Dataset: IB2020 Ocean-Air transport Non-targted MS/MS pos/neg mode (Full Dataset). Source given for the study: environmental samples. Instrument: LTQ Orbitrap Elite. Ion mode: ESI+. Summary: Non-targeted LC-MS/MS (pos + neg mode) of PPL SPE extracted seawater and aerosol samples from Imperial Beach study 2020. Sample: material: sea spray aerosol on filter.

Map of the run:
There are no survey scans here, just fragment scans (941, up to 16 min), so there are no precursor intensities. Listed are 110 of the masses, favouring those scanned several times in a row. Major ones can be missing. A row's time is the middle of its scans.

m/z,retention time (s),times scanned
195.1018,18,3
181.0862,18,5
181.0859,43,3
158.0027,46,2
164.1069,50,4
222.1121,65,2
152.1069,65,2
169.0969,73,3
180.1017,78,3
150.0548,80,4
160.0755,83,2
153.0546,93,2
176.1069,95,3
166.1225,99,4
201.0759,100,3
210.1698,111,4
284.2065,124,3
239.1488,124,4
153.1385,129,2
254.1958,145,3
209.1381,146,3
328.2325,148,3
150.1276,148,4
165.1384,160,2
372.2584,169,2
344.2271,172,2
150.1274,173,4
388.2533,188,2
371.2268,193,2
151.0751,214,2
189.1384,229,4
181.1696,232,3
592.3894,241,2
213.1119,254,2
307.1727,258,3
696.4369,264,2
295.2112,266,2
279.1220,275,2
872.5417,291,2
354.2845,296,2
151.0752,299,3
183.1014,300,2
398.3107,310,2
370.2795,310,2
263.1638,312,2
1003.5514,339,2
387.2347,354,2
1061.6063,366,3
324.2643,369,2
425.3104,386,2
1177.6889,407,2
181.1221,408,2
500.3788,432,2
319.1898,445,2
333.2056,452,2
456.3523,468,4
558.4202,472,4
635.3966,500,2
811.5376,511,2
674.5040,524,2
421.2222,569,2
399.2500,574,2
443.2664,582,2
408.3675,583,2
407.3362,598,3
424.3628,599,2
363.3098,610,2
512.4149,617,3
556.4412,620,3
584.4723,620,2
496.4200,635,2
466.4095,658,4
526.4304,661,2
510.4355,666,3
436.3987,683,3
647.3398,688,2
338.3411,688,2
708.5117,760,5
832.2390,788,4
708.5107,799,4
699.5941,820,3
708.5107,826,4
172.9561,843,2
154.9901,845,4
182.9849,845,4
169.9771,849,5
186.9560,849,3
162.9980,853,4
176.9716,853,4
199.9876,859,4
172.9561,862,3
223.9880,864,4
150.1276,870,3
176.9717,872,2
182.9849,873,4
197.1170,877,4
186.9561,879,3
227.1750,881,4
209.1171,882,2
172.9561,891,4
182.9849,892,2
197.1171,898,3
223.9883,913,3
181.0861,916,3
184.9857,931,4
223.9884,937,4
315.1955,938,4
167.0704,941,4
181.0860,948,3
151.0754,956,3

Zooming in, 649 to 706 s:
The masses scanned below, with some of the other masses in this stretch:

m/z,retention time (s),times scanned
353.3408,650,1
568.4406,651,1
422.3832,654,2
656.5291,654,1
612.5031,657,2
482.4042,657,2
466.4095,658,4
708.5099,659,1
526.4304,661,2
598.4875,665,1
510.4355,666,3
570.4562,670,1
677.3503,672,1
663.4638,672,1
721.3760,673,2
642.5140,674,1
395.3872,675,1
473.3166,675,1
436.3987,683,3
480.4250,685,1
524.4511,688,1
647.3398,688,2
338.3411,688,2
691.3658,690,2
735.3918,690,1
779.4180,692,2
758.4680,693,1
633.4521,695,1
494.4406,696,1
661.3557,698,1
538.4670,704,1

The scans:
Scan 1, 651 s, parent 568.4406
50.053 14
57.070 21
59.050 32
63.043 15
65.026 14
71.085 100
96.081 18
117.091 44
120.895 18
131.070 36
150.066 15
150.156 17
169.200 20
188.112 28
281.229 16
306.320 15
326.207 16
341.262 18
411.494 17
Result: Ion C29H62NO9+, likely [M+NH4]+ of C29H58O9; structure open. A better scan would help confirm this.
Annotated peaks: 150.066 C9H10O2+•; 131.070 C6H11O3+; 117.091 C6H13O2+; 71.085 C5H11+; 63.043 C2H7O2+; 59.050 C3H7O+; 57.070 C4H9+

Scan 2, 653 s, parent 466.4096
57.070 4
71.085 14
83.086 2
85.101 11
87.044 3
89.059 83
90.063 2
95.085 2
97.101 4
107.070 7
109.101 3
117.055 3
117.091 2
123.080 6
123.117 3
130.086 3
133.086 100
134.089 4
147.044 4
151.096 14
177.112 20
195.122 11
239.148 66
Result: Tentatively CCCCCCCCCCCCCCCOCCOCCOCCOCCOCCO or a related isomer (C25H52O6, [M+NH4]+).
Annotated peaks: 239.148 C10H23O6+; 195.122 C8H19O5+; 151.096 C6H15O4+; 123.080 C8H11O+; 107.070 C4H11O3+; 85.101 C6H13+; 71.085 C5H11+; 57.070 C4H9+

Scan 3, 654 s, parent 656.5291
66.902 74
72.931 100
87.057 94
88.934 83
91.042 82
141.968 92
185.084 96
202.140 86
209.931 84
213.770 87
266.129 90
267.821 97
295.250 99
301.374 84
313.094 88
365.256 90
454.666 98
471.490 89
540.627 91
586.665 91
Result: The ion is C34H74NO10+. A better scan would help confirm this.

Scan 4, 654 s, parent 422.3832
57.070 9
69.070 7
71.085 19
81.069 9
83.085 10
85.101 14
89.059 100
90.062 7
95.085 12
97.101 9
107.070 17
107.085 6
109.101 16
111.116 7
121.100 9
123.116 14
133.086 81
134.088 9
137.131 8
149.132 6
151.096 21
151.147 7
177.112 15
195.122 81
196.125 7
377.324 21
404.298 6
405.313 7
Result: Ion C23H52NO5+, likely [M+NH4]+ of C23H48O5; structure open. Class: Organooxygen compounds.
Candidates for C23H48O5 [M+NH4]+, with the chance of each: 2-[2-[2-(2-pentadecoxyethoxy)ethoxy]ethoxy]ethanol, CCCCCCCCCCCCCCCOCCOCCOCCOCCO: 53%; not listed: 47%
Annotated peaks: 377.324 C21H45O5+; 195.122 C8H19O5+; 151.147 C11H19+; 151.096 C6H15O4+; 149.132 C11H17+; 137.131 C10H17+; 123.116 C9H15+; 121.100 C9H13+; 111.116 C8H15+; 109.101 C8H13+; 107.085 C8H11+; 107.070 C4H11O3+; 97.101 C7H13+; 95.085 C7H11+; 85.101 C6H13+; 83.085 C6H11+; 81.069 C6H9+; 71.085 C5H11+; 69.070 C5H9+; 57.070 C4H9+

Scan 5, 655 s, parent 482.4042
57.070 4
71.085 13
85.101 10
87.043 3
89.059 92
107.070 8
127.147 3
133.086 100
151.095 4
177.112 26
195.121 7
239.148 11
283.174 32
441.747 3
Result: Ion C25H56NO7+, likely [M+NH4]+ of C25H52O7; structure open.
Candidates for C25H52O7 [M+NH4]+, with the chance of each: CCCCCCCCCCCCCOCCOCCOCCOCCOCCOCCO: 27%; CCCCCCCCCCCC(C)OCCOCCOCCOCCOCCOCCO (in silico): 8%; not listed: 65%
Annotated peaks: 283.174 C12H27O7+; 239.148 C10H23O6+; 107.070 C4H11O3+; 85.101 C6H13+; 71.085 C5H11+; 57.070 C4H9+

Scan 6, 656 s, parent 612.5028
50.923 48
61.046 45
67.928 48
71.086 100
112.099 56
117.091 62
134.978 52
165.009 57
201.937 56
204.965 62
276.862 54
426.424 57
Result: The ion is C32H70NO9+. A better scan would help confirm this.

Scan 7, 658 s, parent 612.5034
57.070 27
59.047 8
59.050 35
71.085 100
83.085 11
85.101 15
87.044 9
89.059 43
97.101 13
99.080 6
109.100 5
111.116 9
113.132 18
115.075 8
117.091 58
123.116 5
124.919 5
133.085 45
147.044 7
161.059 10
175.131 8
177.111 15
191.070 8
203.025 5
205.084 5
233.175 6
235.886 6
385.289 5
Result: Ion C32H70NO9+, likely [M+NH4]+ of C32H66O9; structure open.
Candidates for C32H66O9 [M+NH4]+, with the chance of each: CCCCCCCCCCCCOCC(C)OCC(C)OCC(C)OCC(C)OCCOCCOCCOCCO: 7%; CCCCCCCCOCC(C)OCC(C)OCC(C)OCC(C)OCC(C)OCC(C)OCC(C)OCC(C)O (in silico): 5%; CCCCCCCCCCCCCCCCOCCOCCOCCOCCOCCOCCOCCOCCO: 4%; not listed: 84%
Annotated peaks: 233.175 C12H25O4+; 191.070 C11H11O3+; 161.059 C10H9O2+; 147.044 C9H7O2+; 123.116 C9H15+; 117.091 C6H13O2+; 115.075 C6H11O2+; 113.132 C8H17+; 111.116 C8H15+; 109.100 C8H13+; 99.080 C6H11O+; 97.101 C7H13+; 87.044 C4H7O2+; 85.101 C6H13+; 83.085 C6H11+; 71.085 C5H11+; 59.050 C3H7O+; 57.070 C4H9+

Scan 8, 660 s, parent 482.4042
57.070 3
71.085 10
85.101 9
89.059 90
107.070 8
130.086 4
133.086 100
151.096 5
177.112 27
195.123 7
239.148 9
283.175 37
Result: Ion C25H56NO7+, likely [M+NH4]+ of C25H52O7; structure open.
Candidates for C25H52O7 [M+NH4]+, with the chance of each: CCCCCCCCCCCCCOCCOCCOCCOCCOCCOCCO: 27%; CCCCCCCCCCCC(C)OCCOCCOCCOCCOCCOCCO (in silico): 8%; not listed: 65%
Annotated peaks: 283.175 C12H27O7+; 239.148 C10H23O6+; 195.123 C8H19O5+; 151.096 C6H15O4+; 107.070 C4H11O3+; 85.101 C6H13+; 71.085 C5H11+

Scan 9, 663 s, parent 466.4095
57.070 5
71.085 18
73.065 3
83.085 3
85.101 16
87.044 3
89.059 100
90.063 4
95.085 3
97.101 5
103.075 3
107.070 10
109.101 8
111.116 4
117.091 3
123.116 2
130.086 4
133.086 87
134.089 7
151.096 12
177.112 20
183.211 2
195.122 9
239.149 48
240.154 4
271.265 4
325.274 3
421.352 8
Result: Tentatively CCCCCCCCCCCCCCCOCCOCCOCCOCCOCCO or a related isomer (C25H52O6, [M+NH4]+).
Annotated peaks: 421.352 C23H49O6+; 239.149 C10H23O6+; 195.122 C8H19O5+; 151.096 C6H15O4+; 109.101 C8H13+; 107.070 C4H11O3+; 97.101 C7H13+; 85.101 C6H13+; 71.085 C5H11+; 57.070 C4H9+

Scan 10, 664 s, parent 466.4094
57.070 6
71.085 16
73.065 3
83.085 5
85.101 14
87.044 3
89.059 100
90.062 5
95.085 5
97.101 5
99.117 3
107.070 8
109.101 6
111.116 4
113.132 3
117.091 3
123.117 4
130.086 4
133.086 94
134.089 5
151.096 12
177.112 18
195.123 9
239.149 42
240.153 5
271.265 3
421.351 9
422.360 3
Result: Tentatively CCCCCCCCCCCCCCCOCCOCCOCCOCCOCCO or a related isomer (C25H52O6, [M+NH4]+). Class: Organooxygen compounds.
Annotated peaks: 421.351 C23H49O6+; 239.149 C10H23O6+; 195.123 C8H19O5+; 151.096 C6H15O4+; 109.101 C8H13+; 107.070 C4H11O3+; 97.101 C7H13+; 95.085 C7H11+; 85.101 C6H13+; 83.085 C6H11+; 71.085 C5H11+; 57.070 C4H9+

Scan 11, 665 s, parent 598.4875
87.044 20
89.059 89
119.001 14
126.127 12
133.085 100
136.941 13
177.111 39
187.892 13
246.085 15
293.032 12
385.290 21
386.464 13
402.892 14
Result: Ion C31H68NO9+, likely [M+NH4]+ of C31H64O9; structure open.
Candidates for C31H64O9 [M+NH4]+, with the chance of each: CCCCCCCCCCCCCCCOCCOCCOCCOCCOCCOCCOCCOCCO: 53%; CC(C)CCCC(C)CCCC(C)CCOCCOCCOCCOCCOCCOCCOCCOCCO: 4%; not listed: 43%
Annotated peaks: 87.044 C4H7O2+

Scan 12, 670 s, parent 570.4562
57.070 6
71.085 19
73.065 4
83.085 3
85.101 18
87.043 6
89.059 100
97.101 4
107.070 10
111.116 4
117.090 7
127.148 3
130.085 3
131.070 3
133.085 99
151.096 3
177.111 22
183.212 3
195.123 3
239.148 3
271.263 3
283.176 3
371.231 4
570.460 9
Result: Tentatively CCCCCCCCCCCCCOCCOCCOCCOCCOCCOCCOCCOCCO or a related isomer (C29H60O9, [M+NH4]+). Class: Organooxygen compounds.
Candidates for C29H60O9 [M+NH4]+, with the chance of each: CCCCCCCCCCCCCOCCOCCOCCOCCOCCOCCOCCOCCO: 32%; CC(C)CCCCCCCCCCOCCOCCOCCOCCOCCOCCOCCOCCO: 10%; not listed: 58%
Annotated peaks: 570.460 C29H64NO9+ (precursor); 177.111 C8H17O4+; 133.085 C6H13O3+; 117.090 C6H13O2+; 111.116 C8H15+; 107.070 C4H11O3+; 89.059 C4H9O2+; 87.043 C4H7O2+; 85.101 C6H13+; 71.085 C5H11+; 57.070 C4H9+

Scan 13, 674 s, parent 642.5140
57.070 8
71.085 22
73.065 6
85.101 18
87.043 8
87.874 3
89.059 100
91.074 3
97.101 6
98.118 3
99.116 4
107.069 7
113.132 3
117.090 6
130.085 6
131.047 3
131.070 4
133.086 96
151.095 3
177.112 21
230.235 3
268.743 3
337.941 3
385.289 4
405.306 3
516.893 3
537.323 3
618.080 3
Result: Tentatively CCCCCCCCCCCCCCCOCCOCCOCCOCCOCCOCCOCCOCCOCCO or a related isomer (C33H68O10, [M+NH4]+). Class: Organooxygen compounds.
Annotated peaks: 177.112 C8H17O4+; 133.086 C6H13O3+; 117.090 C6H13O2+; 107.069 C4H11O3+; 97.101 C7H13+; 89.059 C4H9O2+; 87.043 C4H7O2+; 85.101 C6H13+; 73.065 C4H9O+; 71.085 C5H11+; 57.070 C4H9+

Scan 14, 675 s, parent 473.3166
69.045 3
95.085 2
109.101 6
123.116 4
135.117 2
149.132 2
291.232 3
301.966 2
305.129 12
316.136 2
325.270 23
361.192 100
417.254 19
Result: Ion C29H46O3P+, likely [M+H]+ of C29H45O3P; structure open. Class: Benzene and substituted derivatives. A better scan would help confirm this.
Candidates for C29H45O3P [M+H]+, with the chance of each: bis(2,4-ditert-butylphenyl) methyl phosphite, COP(Oc1ccc(C(C)(C)C)cc1C(C)(C)C)Oc1ccc(C(C)(C)C)cc1C(C)(C)C: 19%; CC(C)(C)c1ccc(OP(C)(=O)Oc2ccc(C(C)(C)C)cc2C(C)(C)C)c(C(C)(C)C)c1: 10%; not listed: 71%
Annotated peaks: 417.254 C25H38O3P+; 361.192 C21H30O3P+; 305.129 C17H22O3P+; 123.116 C9H15+; 109.101 C8H13+

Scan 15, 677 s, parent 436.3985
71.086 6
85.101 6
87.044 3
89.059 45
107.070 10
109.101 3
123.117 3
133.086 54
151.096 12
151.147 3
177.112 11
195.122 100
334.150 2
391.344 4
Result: Ion C24H54NO5+, likely [M+NH4]+ of C24H50O5; structure open.
Candidates for C24H50O5 [M+NH4]+, with the chance of each: 2-[2-[2-(2-hexadecoxyethoxy)ethoxy]ethoxy]ethanol, CCCCCCCCCCCCCCCCOCCOCCOCCOCCO: 51%; not listed: 49%
Annotated peaks: 195.122 C8H19O5+; 151.096 C6H15O4+; 107.070 C4H11O3+; 85.101 C6H13+; 71.086 C5H11+

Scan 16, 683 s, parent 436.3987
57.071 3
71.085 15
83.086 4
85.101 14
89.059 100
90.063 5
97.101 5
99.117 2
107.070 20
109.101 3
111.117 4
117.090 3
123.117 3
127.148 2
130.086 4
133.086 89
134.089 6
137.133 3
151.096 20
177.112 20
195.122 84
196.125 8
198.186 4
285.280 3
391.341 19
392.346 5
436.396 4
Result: Tentatively 2-[2-[2-(2-hexadecoxyethoxy)ethoxy]ethoxy]ethanol, CCCCCCCCCCCCCCCCOCCOCCOCCOCCO or a related isomer (C24H50O5, [M+NH4]+).
Annotated peaks: 436.396 C24H54NO5+ (precursor); 391.341 C22H47O5+; 195.122 C8H19O5+; 151.096 C6H15O4+; 107.070 C4H11O3+; 97.101 C7H13+; 85.101 C6H13+; 71.085 C5H11+

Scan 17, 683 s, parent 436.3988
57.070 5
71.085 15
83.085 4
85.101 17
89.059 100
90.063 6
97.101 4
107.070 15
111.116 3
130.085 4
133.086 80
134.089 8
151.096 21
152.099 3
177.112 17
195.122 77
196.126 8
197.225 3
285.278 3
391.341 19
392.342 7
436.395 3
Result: Tentatively 2-[2-[2-(2-hexadecoxyethoxy)ethoxy]ethoxy]ethanol, CCCCCCCCCCCCCCCCOCCOCCOCCOCCO or a related isomer (C24H50O5, [M+NH4]+).
Annotated peaks: 436.395 C24H54NO5+ (precursor); 391.341 C22H47O5+; 195.122 C8H19O5+; 151.096 C6H15O4+; 107.070 C4H11O3+; 85.101 C6H13+; 83.085 C6H11+; 71.085 C5H11+; 57.070 C4H9+

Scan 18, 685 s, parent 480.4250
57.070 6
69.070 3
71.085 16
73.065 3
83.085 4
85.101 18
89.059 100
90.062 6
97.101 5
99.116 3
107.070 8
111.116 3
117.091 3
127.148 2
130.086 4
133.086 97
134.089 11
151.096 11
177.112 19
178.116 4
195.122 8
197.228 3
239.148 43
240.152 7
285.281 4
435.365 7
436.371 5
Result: Tentatively 2-[2-[2-[2-(2-hexadecoxyethoxy)ethoxy]ethoxy]ethoxy]ethanol, CCCCCCCCCCCCCCCCOCCOCCOCCOCCOCCO or a related isomer (C26H54O6, [M+NH4]+).
Annotated peaks: 239.148 C10H23O6+; 195.122 C8H19O5+; 151.096 C6H15O4+; 107.070 C4H11O3+; 97.101 C7H13+; 85.101 C6H13+; 71.085 C5H11+; 57.070 C4H9+

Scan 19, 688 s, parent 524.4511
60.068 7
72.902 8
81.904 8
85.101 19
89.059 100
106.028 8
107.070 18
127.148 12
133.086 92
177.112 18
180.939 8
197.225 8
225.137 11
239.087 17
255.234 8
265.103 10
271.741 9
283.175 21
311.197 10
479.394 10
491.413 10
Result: Tentatively CCCCCCCCCCCCCCCCOCCOCCOCCOCCOCCOCCO or a related isomer (C28H58O7, [M+NH4]+).
Candidates for C28H58O7 [M+NH4]+, with the chance of each: CCCCCCCCCCCCCCCCOCCOCCOCCOCCOCCOCCO: 39%; not listed: 61%
Annotated peaks: 479.394 C26H55O7+; 283.175 C12H27O7+; 197.225 C14H29+; 127.148 C9H19+; 107.070 C4H11O3+; 85.101 C6H13+

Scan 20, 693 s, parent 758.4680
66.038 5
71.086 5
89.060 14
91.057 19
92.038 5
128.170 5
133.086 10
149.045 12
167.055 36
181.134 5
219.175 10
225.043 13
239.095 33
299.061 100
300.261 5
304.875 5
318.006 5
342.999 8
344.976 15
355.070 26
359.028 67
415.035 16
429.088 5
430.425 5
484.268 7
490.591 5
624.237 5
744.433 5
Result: Likely siloxane background ion.

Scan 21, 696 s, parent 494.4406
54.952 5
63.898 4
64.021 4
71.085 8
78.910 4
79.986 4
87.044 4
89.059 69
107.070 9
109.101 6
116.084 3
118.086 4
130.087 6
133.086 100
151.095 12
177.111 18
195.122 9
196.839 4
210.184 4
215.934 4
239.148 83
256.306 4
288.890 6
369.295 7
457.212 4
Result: Ion C27H60NO6+, likely [M+NH4]+ of C27H56O6; structure open.
Candidates for C27H56O6 [M+NH4]+, with the chance of each: CCCCCCCCCCCCCCCCCOCCOCCOCCOCCOCCO: 39%; not listed: 61%
Annotated peaks: 239.148 C10H23O6+; 210.184 C13H24NO+; 195.122 C8H19O5+; 151.095 C6H15O4+; 109.101 C8H13+; 107.070 C4H11O3+; 71.085 C5H11+

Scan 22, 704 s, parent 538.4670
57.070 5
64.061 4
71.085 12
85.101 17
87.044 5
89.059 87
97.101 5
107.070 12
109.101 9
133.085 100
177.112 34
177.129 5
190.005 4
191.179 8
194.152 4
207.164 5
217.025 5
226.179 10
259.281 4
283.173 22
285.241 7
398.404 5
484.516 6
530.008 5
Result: Ion formula probably C29H64NO7+.
Candidates for C29H60O7 [M+NH4]+, with the chance of each: CCCCCCCCCCCCCCCCCOCCOCCOCCOCCOCCOCCO: 48%; not listed: 52%
Annotated peaks: 285.241 C17H33O3+; 226.179 C13H24NO2+; 191.179 C14H23+; 109.101 C8H13+; 107.070 C4H11O3+; 97.101 C7H13+; 87.044 C4H7O2+; 85.101 C6H13+; 71.085 C5H11+; 57.070 C4H9+

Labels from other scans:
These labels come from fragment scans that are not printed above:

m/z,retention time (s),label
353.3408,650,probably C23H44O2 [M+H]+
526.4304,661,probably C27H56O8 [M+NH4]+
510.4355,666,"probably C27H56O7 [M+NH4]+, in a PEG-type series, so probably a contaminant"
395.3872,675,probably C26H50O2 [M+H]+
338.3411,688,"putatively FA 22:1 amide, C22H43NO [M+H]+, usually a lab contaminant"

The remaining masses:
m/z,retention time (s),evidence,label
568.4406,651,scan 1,probably C29H58O9 [M+NH4]+
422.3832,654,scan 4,"probably C23H48O5 [M+NH4]+, in a PEG-type series, so probably a contaminant"
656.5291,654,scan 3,probably C34H74NO10+
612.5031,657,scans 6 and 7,probably C32H66O9 [M+NH4]+
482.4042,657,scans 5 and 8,probably C25H52O7 [M+NH4]+
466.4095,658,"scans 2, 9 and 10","tentatively CCCCCCCCCCCCCCCOCCOCCOCCOCCOCCO or an isomer, C25H52O6 [M+NH4]+, usually a lab contaminant"
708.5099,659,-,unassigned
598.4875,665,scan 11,"probably C31H64O9 [M+NH4]+, in a PEG-type series, so probably a contaminant"
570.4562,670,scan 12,"tentatively CCCCCCCCCCCCCOCCOCCOCCOCCOCCOCCOCCOCCO or an isomer, C29H60O9 [M+NH4]+, usually a lab contaminant"
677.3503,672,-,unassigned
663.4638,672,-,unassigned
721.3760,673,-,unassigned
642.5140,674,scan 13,"tentatively CCCCCCCCCCCCCCCOCCOCCOCCOCCOCCOCCOCCOCCOCCO or an isomer, C33H68O10 [M+NH4]+, usually a lab contaminant"
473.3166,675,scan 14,probably C29H45O3P [M+H]+
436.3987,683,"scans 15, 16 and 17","tentatively 2-[2-[2-(2-hexadecoxyethoxy)ethoxy]ethoxy]ethanol or an isomer, C24H50O5 [M+NH4]+, usually a lab contaminant"
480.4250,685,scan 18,"tentatively 2-[2-[2-[2-(2-hexadecoxyethoxy)ethoxy]ethoxy]ethoxy]ethanol or an isomer, C26H54O6 [M+NH4]+, usually a lab contaminant"
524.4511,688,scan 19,"tentatively CCCCCCCCCCCCCCCCOCCOCCOCCOCCOCCOCCO or an isomer, C28H58O7 [M+NH4]+, usually a lab contaminant"
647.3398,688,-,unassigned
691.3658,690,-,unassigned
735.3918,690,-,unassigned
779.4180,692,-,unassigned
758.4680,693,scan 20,probably a siloxane background ion
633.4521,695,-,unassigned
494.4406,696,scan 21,probably C27H56O6 [M+NH4]+
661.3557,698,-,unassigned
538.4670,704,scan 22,tentatively C29H64NO7+